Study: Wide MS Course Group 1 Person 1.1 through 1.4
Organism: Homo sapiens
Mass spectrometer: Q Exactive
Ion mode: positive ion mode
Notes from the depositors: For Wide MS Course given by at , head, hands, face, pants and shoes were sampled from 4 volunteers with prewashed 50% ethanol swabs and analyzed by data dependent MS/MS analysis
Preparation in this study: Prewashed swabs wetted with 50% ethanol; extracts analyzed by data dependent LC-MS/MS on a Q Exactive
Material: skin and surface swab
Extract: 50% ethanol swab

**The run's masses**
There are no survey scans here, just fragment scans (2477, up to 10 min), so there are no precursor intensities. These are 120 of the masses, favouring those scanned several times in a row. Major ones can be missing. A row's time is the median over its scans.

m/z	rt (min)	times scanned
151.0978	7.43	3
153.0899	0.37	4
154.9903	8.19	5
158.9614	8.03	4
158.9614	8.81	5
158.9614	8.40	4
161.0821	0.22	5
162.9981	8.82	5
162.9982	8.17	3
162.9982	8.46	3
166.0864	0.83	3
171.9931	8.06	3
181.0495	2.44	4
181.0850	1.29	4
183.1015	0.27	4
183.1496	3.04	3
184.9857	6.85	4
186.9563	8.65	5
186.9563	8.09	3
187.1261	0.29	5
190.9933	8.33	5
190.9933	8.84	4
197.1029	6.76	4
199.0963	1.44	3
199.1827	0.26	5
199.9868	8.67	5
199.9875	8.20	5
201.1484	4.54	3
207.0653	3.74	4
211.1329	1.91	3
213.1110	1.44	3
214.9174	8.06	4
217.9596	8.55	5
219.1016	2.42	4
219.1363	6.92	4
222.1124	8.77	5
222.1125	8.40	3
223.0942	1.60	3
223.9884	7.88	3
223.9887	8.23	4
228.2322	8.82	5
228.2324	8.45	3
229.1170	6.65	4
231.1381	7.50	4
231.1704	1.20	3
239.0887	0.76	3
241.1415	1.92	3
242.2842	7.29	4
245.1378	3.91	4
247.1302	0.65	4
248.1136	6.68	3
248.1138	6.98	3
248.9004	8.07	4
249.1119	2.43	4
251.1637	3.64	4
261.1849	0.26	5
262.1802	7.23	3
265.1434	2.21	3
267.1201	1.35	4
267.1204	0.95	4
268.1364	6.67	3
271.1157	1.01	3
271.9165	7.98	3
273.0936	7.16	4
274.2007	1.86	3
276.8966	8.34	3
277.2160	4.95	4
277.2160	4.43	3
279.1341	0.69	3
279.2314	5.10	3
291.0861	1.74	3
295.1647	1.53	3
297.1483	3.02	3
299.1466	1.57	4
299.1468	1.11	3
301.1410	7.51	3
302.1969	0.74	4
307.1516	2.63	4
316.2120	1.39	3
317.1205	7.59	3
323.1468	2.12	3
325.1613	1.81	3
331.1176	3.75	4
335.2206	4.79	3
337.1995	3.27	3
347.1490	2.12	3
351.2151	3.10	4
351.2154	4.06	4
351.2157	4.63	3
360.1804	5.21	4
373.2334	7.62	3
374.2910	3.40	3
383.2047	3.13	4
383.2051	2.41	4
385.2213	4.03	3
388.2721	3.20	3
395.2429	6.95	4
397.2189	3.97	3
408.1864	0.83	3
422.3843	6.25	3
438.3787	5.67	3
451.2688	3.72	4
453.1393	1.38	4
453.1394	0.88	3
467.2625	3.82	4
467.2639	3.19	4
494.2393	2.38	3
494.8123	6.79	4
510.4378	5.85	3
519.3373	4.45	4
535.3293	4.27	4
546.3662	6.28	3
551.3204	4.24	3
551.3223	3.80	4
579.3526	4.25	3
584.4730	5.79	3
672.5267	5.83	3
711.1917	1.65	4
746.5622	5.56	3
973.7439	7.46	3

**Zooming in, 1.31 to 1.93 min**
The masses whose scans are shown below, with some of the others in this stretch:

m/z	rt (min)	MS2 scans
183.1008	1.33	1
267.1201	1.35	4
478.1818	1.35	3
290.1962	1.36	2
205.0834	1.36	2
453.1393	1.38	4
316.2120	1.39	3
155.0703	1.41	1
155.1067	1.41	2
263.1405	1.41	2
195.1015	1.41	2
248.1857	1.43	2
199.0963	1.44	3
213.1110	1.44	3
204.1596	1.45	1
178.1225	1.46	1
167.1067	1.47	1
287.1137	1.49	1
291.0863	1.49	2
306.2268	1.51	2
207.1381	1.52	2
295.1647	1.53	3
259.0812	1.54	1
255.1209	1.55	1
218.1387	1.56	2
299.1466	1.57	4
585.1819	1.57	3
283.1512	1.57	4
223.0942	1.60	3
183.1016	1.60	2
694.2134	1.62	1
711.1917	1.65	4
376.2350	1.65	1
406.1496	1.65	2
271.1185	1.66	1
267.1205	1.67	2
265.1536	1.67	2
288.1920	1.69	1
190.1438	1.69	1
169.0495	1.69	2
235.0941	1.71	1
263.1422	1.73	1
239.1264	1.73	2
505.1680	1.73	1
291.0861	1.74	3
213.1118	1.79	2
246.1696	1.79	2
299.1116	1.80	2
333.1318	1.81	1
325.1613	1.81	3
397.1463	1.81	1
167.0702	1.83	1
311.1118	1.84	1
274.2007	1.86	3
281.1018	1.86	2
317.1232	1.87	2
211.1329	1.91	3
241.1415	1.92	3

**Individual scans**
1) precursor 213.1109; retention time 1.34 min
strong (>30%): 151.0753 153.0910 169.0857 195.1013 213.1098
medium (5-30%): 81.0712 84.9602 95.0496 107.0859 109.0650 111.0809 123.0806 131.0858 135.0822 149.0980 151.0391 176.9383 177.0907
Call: Precursor loses H2O to 195.1013, 2 H2O to 177.0907, C2H4O2 to 153.0910. By mass alone: 111.0809 C7H11O+, 109.0650 C7H9O+, 107.0859 C8H11+, 95.0496 C6H7O+. No confident formula. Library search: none.

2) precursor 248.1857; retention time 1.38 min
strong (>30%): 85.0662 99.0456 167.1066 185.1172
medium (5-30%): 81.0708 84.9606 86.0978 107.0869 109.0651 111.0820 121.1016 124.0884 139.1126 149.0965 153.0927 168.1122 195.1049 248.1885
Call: Ion C12H26NO4+, likely [M+NH4]+ of C12H22O4; structure open.
Annotated peaks: 248.1885: C12H26NO4+ (precursor) | 185.1172: C10H17O3+ | 167.1066: C10H15O2+ | 149.0965: C10H13O+ | 139.1126: C9H15O+ | 121.1016: C9H13+ | 109.0651: C7H9O+ | 81.0708: C6H9+

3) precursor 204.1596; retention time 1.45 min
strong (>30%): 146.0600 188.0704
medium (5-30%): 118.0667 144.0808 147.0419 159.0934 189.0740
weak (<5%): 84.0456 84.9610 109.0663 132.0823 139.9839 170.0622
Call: Tentative composition C10H22NO3+. This spectrum alone may not be enough to confirm it. Much of the strong signal is not assigned to this ion.

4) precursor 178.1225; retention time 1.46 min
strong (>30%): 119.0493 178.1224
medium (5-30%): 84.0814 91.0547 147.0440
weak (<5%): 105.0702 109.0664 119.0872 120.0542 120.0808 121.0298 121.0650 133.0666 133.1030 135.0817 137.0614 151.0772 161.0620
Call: Composition C11H16NO+; not identified further. A better scan would help confirm this.
Annotated peaks: 178.1224: C11H16NO+ (precursor) | 121.0650: C8H9O+ (loss of C3H7N) | 120.0808: C8H10N+ (loss of C3H6O) | 119.0493: C8H7O+ (loss of C3H9N) | 105.0702: C8H9+ (loss of C3H7NO) | 91.0547: C7H7+ (loss of C4H9NO) | 84.0814: C5H10N+ (loss of C6H6O)

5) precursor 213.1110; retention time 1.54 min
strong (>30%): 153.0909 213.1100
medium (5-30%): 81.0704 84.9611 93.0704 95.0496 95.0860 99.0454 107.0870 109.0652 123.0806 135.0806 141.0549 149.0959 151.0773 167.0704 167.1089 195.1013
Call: Precursor loses H2O to 195.1013, C2H6O to 167.0704, C2H4O2 to 153.0909, CH2O2 + H2O to 149.0959. By mass alone: 141.0549 C7H9O3+, 135.0806 C9H11O+, 109.0652 C7H9O+, 95.0860 C7H11+, 95.0496 C6H7O+, 93.0704 C7H9+, 81.0704 C6H9+. No confident formula. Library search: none.

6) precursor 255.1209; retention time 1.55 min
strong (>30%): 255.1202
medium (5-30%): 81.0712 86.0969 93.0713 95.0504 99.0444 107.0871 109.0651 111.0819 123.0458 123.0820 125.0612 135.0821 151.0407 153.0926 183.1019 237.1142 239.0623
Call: By mass alone: 99.0444 C5H7O2+, 86.0969 C5H12N+. No confident formula. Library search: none.

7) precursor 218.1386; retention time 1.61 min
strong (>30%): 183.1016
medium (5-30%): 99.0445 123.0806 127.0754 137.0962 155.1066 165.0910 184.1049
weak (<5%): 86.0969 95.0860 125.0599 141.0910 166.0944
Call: Ion C10H20NO4+, likely [M+NH4]+ of C10H16O4; structure open.
Annotated peaks: 183.1016: C10H15O3+ (loss of H2O + NH3) | 165.0910: C10H13O2+ (loss of 2 H2O + NH3) | 155.1066: C9H15O2+ (loss of CH5NO2) | 141.0910: C8H13O2+ (loss of C2H7NO2) | 137.0962: C9H13O+ | 127.0754: C7H11O2+ (loss of C3H9NO2) | 125.0599: C7H9O2+ | 99.0445: C5H7O2+ (loss of C5H13NO2)
Ranked candidates for C10H16O4 [M+NH4]+: 6,9-dioxo-decanoic acid, CC(=O)CCC(=O)CCCCC(=O)O 18% | not listed 82%

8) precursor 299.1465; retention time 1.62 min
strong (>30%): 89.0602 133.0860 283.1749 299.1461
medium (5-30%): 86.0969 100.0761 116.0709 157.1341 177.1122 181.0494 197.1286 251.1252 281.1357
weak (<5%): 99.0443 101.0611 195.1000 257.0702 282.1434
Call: Precursor loses H2O to 281.1357. By mass alone: 157.1341 C8H17N2O+, 133.0860 C6H13O3+, 116.0709 C5H10NO2+, 100.0761 C5H10NO+, 99.0443 C5H7O2+, 89.0602 C4H9O2+, 86.0969 C5H12N+. No confident formula. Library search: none.

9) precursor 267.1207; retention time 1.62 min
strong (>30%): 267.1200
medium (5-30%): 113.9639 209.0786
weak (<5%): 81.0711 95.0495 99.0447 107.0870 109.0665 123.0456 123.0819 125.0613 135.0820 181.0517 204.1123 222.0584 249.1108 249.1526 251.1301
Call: Precursor loses H2O to 249.1108. By mass alone: 99.0447 C5H7O2+, 95.0495 C6H7O+. No confident formula. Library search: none.

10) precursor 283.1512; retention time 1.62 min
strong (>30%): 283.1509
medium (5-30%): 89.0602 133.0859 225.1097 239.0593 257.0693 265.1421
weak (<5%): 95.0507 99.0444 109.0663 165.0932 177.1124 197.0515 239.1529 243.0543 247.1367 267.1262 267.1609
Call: Tentative composition C13H24NaO5+. This spectrum alone may not be enough to confirm it.
Annotated peaks: 283.1509: C13H24NaO5+ (precursor) | 265.1421: C13H22NaO4+ (loss of H2O) | 225.1097: C10H18NaO4+ (loss of C3H6O) | 177.1124: C8H17O4+ (loss of C5H7NaO) | 133.0859: C6H13O3+ (loss of C7H11NaO2) | 99.0444: C5H7O2+ (loss of C8H17NaO3) | 89.0602: C4H9O2+ (loss of C9H15NaO3)

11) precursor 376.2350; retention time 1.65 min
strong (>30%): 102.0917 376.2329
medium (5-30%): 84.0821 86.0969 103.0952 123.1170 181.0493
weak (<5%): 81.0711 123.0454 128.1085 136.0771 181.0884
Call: By mass alone: 123.1170 C9H15+, 102.0917 C5H12NO+, 86.0969 C5H12N+. No confident formula. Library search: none.

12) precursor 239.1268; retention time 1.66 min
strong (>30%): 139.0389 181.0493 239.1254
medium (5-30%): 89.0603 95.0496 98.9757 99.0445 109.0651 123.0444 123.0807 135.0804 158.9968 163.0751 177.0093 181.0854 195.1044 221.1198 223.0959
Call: Candidate ion formulas, none certain: C13H19O4+, score 0.80. The first would be C13H18O4 as [M+H]+. Assuming C13H19O4+: fragments: 223.0959 C12H15O4+, 181.0854 C10H13O3+, 181.0493 C9H9O4+, 163.0751 C10H11O2+, 139.0389 C7H7O3+, 135.0804 C9H11O+, 123.0444 C7H7O2+, 109.0651 C7H9O+, 99.0445 C5H7O2+, 95.0496 C6H7O+, 89.0603 C4H9O2+. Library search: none.

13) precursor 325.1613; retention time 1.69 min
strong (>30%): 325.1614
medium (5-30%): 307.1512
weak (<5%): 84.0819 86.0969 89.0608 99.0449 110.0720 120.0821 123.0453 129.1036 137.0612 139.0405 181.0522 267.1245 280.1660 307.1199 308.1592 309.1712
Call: Precursor loses H2O to 307.1512. By mass alone: 99.0449 C5H7O2+, 86.0969 C5H12N+. No confident formula. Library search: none.

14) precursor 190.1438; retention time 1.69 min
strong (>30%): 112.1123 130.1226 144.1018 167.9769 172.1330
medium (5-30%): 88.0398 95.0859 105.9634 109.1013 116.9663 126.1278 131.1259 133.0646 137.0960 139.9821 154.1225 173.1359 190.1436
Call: Ion C9H20NO3+, likely [M+H]+ of C9H19NO3; structure open.
Annotated peaks: 190.1436: C9H20NO3+ (precursor) | 172.1330: C9H18NO2+ (loss of H2O) | 154.1225: C9H16NO+ (loss of 2 H2O) | 144.1018: C7H14NO2+ (loss of C2H6O) | 137.0960: C9H13O+ (loss of 2 H2O + NH3) | 130.1226: C7H16NO+ (loss of C2H4O2) | 126.1278: C8H16N+ (loss of CH2O2 + H2O) | 112.1123: C7H14N+ (loss of C2H6O3) | 109.1013: C8H13+ | 95.0859: C7H11+ | 88.0398: C3H6NO2+ (loss of C6H14O)
Ranked candidates for C9H19NO3 [M+H]+: CCCCCC(O)C(N)CC(=O)O (in silico) 13% | not listed 87%

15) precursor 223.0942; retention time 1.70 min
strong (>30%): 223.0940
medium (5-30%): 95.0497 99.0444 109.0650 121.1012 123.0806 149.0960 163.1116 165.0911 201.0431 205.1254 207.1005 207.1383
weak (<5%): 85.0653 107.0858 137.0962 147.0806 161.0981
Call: Comes out with scan 7, and the two masses fit one molecule, C10H16O4, as [M+NH4]+ there and [M+Na]+ here. From this scan alone: By mass alone: 137.0962 C9H13O+, 121.1012 C9H13+, 109.0650 C7H9O+, 107.0858 C8H11+, 99.0444 C5H7O2+, 95.0497 C6H7O+, 85.0653 C5H9O+. No confident formula. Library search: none.

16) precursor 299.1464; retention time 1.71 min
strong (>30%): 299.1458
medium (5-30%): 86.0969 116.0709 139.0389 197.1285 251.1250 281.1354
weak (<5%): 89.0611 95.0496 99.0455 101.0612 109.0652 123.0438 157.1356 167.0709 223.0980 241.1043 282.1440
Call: Formula C11H18N6O4 ([M+H]+), rings plus double bonds: 6. No structure assigned.
Annotated peaks: 299.1458: C11H19N6O4+ (precursor) | 282.1440: C11H18N6O3+• | 281.1354: C11H17N6O3+ (loss of H2O) | 251.1250: C10H15N6O2+ (loss of CH4O2) | 241.1043: C8H13N6O3+ (loss of C3H6O) | 139.0389: C7H7O3+ (loss of C4H12N6O) | 123.0438: C7H7O2+ (loss of C4H12N6O2) | 116.0709: C5H10NO2+ (loss of C6H9N5O2) | 109.0652: C7H9O+ (loss of C4H10N6O3) | 95.0496: C6H7O+ | 86.0969: C5H12N+

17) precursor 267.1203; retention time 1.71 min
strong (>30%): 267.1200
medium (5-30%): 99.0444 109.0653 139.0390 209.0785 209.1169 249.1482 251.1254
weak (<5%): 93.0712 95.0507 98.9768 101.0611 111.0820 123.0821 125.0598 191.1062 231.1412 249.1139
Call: By mass alone: 125.0598 C7H9O2+, 109.0653 C7H9O+, 99.0444 C5H7O2+. No confident formula. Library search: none.

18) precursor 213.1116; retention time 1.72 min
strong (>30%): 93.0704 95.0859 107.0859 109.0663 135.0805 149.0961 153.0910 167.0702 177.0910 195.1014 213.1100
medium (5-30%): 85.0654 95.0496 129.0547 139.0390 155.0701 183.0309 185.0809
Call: Composition C11H17O4+; not identified further. A better scan would help confirm this.
Annotated peaks: 213.1100: C11H17O4+ (precursor) | 195.1014: C11H15O3+ (loss of H2O) | 185.0809: C9H13O4+ (loss of C2H4) | 177.0910: C11H13O2+ (loss of 2 H2O) | 167.0702: C9H11O3+ (loss of C2H6O) | 155.0701: C8H11O3+ (loss of C3H6O) | 153.0910: C9H13O2+ (loss of C2H4O2) | 149.0961: C10H13O+ (loss of CH2O2 + H2O) | 139.0390: C7H7O3+ (loss of C4H10O) | 135.0805: C9H11O+ (loss of C2H6O3) | 129.0547: C6H9O3+ (loss of C5H8O) | 107.0859: C8H11+ (loss of C3H6O4) | 95.0859: C7H11+ (loss of C4H6O4) | 95.0496: C6H7O+ (loss of C5H10O3) | 93.0704: C7H9+ (loss of C4H8O4) | 85.0654: C5H9O+ (loss of C6H8O3)

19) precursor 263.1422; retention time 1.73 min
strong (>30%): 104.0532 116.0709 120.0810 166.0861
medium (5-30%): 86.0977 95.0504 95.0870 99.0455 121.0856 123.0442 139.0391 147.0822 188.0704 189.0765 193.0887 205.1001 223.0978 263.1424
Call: Tentative composition C11H23N2O3S+. This spectrum alone may not be enough to confirm it.
Annotated peaks: 263.1424: C11H23N2O3S+ (precursor) | 205.1001: C8H17N2O2S+ (loss of C3H6O) | 193.0887: C8H17O3S+ (loss of C3H6N2) | 166.0861: C9H12NO2+ | 139.0391: C7H7O3+ | 123.0442: C7H7O2+ | 120.0810: C8H10N+ | 116.0709: C5H10NO2+ (loss of C6H13NOS) | 104.0532: C4H10NS+ (loss of C7H13NO3)
Ranked candidates for C11H22N2O3S [M+H]+: Leu-met, CSCCC(NC(=O)C(N)CC(C)C)C(=O)O 23% | H-Ile-Met-OH, CCC(C)C(N)C(=O)NC(CCSC)C(=O)O 4% | not listed 73%

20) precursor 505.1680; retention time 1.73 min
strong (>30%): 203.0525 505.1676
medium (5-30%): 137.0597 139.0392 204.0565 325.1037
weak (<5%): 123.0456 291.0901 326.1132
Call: Tentative: Hovetrichoside A (C23H30O11, [M+Na]+), COc1cc(C(CO)C(OC2OC(CO)C(O)C(O)C2O)c2ccc(O)c(OC)c2)ccc1O, or a close isomer.
Annotated peaks: 505.1676: C23H30NaO11+ (precursor) | 325.1037: C17H18NaO5+ (loss of C6H12O6) | 203.0525: C6H12NaO6+ | 137.0597: C8H9O2+

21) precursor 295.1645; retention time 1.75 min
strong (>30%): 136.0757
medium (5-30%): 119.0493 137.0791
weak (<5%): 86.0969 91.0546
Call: H-Tyr-Leu-OH, CC(C)CC(NC(=O)C(N)Cc1ccc(O)cc1)C(=O)O or a close isomer (C15H22N2O4, [M+H]+). Likely class: Carboxylic acids and derivatives.
Annotated peaks: 136.0757: C8H10NO+ (loss of C7H13NO3) | 119.0493: C8H7O+ (loss of C7H16N2O3) | 91.0546: C7H7+ | 86.0969: C5H12N+
Ranked candidates for C15H22N2O4 [M+H]+: H-Tyr-Leu-OH, CC(C)CC(NC(=O)C(N)Cc1ccc(O)cc1)C(=O)O 40% | H-Tyr-Ile-OH, CCC(C)C(NC(=O)C(N)Cc1ccc(O)cc1)C(=O)O 9% | not listed 51%

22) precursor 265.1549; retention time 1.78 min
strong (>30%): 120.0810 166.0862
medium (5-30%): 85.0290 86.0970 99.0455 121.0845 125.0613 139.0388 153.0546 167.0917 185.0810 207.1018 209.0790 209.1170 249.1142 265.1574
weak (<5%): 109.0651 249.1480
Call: Ion C14H21N2O3+, likely [M+H]+ of C14H20N2O3; structure open.
Annotated peaks: 265.1574: C14H21N2O3+ (precursor) | 209.1170: C12H17O3+ (loss of C2H4N2) | 207.1018: C12H15O3+ (loss of C2H6N2) | 166.0862: C9H12NO2+ (loss of C5H9NO) | 153.0546: C8H9O3+ (loss of C6H12N2) | 139.0388: C7H7O3+ (loss of C7H14N2) | 120.0810: C8H10N+ (loss of C6H11NO3) | 109.0651: C7H9O+ (loss of C7H12N2O2) | 86.0970: C5H12N+ (loss of C9H9NO3) | 85.0290: C4H5O2+ (loss of C10H16N2O)
Ranked candidates for C14H20N2O3 [M+H]+: Valylphenylalanine, CC(C)C(N)C(=O)NC(Cc1ccccc1)C(=O)O 11% | not listed 89%

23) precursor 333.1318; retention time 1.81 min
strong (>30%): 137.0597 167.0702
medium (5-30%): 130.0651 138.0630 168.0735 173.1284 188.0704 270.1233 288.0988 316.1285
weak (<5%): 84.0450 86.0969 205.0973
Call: Composition C18H21O6+; not identified further.
Annotated peaks: 167.0702: C9H11O3+ (loss of C9H10O3) | 137.0597: C8H9O2+ (loss of C10H12O4)

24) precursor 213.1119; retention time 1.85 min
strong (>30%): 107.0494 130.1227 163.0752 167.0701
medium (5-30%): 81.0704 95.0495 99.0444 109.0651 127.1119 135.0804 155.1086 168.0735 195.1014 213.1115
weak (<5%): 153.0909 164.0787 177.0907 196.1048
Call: Tentatively 4-(3-hydroxypropyl)-2,6-dimethoxyphenol, COc1cc(CCCO)cc(OC)c1O (C11H16O4, [M+H]+). A better scan would help confirm this.
Annotated peaks: 213.1115: C11H17O4+ (precursor) | 195.1014: C11H15O3+ (loss of H2O) | 177.0907: C11H13O2+ (loss of 2 H2O) | 167.0701: C9H11O3+ (loss of C2H6O) | 163.0752: C10H11O2+ | 153.0909: C9H13O2+ (loss of C2H4O2) | 135.0804: C9H11O+ (loss of C2H6O3) | 127.1119: C8H15O+ (loss of C3H2O3) | 109.0651: C7H9O+ (loss of C4H8O3) | 107.0494: C7H7O+ (loss of C4H10O3) | 99.0444: C5H7O2+ (loss of C6H10O2) | 95.0495: C6H7O+ (loss of C5H10O3) | 81.0704: C6H9+ (loss of C5H8O4)
Ranked candidates for C11H16O4 [M+H]+: 4-(3-hydroxypropyl)-2,6-dimethoxyphenol, COc1cc(CCCO)cc(OC)c1O 63% | not listed 37%

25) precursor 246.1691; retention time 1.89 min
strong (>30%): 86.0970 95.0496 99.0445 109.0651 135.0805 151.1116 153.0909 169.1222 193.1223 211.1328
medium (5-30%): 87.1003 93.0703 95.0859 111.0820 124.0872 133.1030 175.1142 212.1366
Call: Composition C12H24NO4+; not identified further.
Annotated peaks: 211.1328: C12H19O3+ (loss of H2O + NH3) | 193.1223: C12H17O2+ (loss of 2 H2O + NH3) | 169.1222: C10H17O2+ (loss of C2H7NO2) | 153.0909: C9H13O2+ | 151.1116: C10H15O+ | 135.0805: C9H11O+ | 109.0651: C7H9O+ | 99.0445: C5H7O2+ (loss of C7H17NO2) | 95.0859: C7H11+ (loss of C5H13NO4) | 95.0496: C6H7O+ | 93.0703: C7H9+

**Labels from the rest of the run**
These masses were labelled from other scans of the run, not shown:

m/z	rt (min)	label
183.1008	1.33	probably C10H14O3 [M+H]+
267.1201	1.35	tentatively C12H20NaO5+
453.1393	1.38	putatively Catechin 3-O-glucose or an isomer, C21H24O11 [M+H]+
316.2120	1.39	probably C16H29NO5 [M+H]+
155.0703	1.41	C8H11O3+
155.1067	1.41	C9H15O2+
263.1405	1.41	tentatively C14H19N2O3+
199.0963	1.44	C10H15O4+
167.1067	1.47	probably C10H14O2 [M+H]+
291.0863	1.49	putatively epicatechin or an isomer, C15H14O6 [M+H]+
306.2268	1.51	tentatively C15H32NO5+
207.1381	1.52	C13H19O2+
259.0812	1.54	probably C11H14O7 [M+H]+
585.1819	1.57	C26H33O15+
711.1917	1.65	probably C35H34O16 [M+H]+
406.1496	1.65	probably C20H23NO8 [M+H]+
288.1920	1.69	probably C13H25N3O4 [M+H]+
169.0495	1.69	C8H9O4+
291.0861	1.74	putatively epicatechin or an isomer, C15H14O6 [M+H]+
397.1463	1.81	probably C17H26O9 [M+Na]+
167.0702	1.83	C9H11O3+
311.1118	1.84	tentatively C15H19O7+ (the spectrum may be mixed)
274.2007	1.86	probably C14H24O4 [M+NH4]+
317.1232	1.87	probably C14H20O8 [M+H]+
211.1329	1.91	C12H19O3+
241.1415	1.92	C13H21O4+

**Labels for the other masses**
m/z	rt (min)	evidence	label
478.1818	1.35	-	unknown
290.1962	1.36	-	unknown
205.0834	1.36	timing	probably [M+Na]+ of the molecule that gives 183.1008 (C10H14O3)
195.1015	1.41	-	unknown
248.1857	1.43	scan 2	probably C12H22O4 [M+NH4]+
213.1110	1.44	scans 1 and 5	unknown
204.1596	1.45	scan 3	tentatively C10H22NO3+ (the spectrum may be mixed)
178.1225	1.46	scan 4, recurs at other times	probably C11H16NO+ (perhaps background, or a peak's tail)
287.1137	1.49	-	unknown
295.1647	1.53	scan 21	H-Tyr-Leu-OH or an isomer, C15H22N2O4 [M+H]+
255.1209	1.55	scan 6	unknown
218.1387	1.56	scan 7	probably C10H16O4 [M+NH4]+
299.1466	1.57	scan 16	probably C11H18N6O4 [M+H]+
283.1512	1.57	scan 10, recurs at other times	tentatively C13H24NaO5+ (perhaps background, or a peak's tail)
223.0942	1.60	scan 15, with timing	probably [M+Na]+ of the molecule that gives 218.1387 (C10H16O4)
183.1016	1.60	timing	probably [M+H-H2O]+ of the molecule that gives 218.1387 (C10H16O4)
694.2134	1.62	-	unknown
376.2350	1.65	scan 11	unknown
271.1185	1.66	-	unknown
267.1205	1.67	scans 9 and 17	unknown
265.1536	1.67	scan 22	probably C14H20N2O3 [M+H]+
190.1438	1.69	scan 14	probably C9H19NO3 [M+H]+
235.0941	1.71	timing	probably [M+Na]+ of the molecule that gives 213.1118 (tentatively 4-(3-hydroxypropyl)-2,6-dimethoxyphenol)
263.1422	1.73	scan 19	tentatively C11H23N2O3S+
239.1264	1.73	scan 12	unknown
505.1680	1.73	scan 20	tentatively Hovetrichoside A or an isomer, C23H30O11 [M+Na]+
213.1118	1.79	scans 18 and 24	tentatively 4-(3-hydroxypropyl)-2,6-dimethoxyphenol, C11H16O4 [M+H]+
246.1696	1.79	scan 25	C12H24NO4+
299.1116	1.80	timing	probably [M+H-H2O]+ of the molecule that gives 317.1232 (C14H20O8)
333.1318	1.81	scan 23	C18H21O6+
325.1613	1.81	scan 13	unknown
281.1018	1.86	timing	probably [M+H-2H2O]+ of the molecule that gives 317.1232 (C14H20O8)

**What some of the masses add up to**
- At 1.33 min, 2 masses probably come from one molecule, C10H14O3: 183.1008 [M+H]+ and 205.0834 [M+Na]+.
- At 1.56 min, 3 masses probably come from one molecule, C10H16O4: 218.1387 [M+NH4]+, 223.0942 [M+Na]+ and 183.1016 [M+H-H2O]+.
- At 1.79 min, 2 masses probably come from one molecule, tentatively 4-(3-hydroxypropyl)-2,6-dimethoxyphenol (C11H16O4): 213.1118 [M+H]+ and 235.0941 [M+Na]+.
- At 1.87 min, 3 masses probably come from one molecule, C14H20O8: 317.1232 [M+H]+, 299.1116 [M+H-H2O]+ and 281.1018 [M+H-2H2O]+.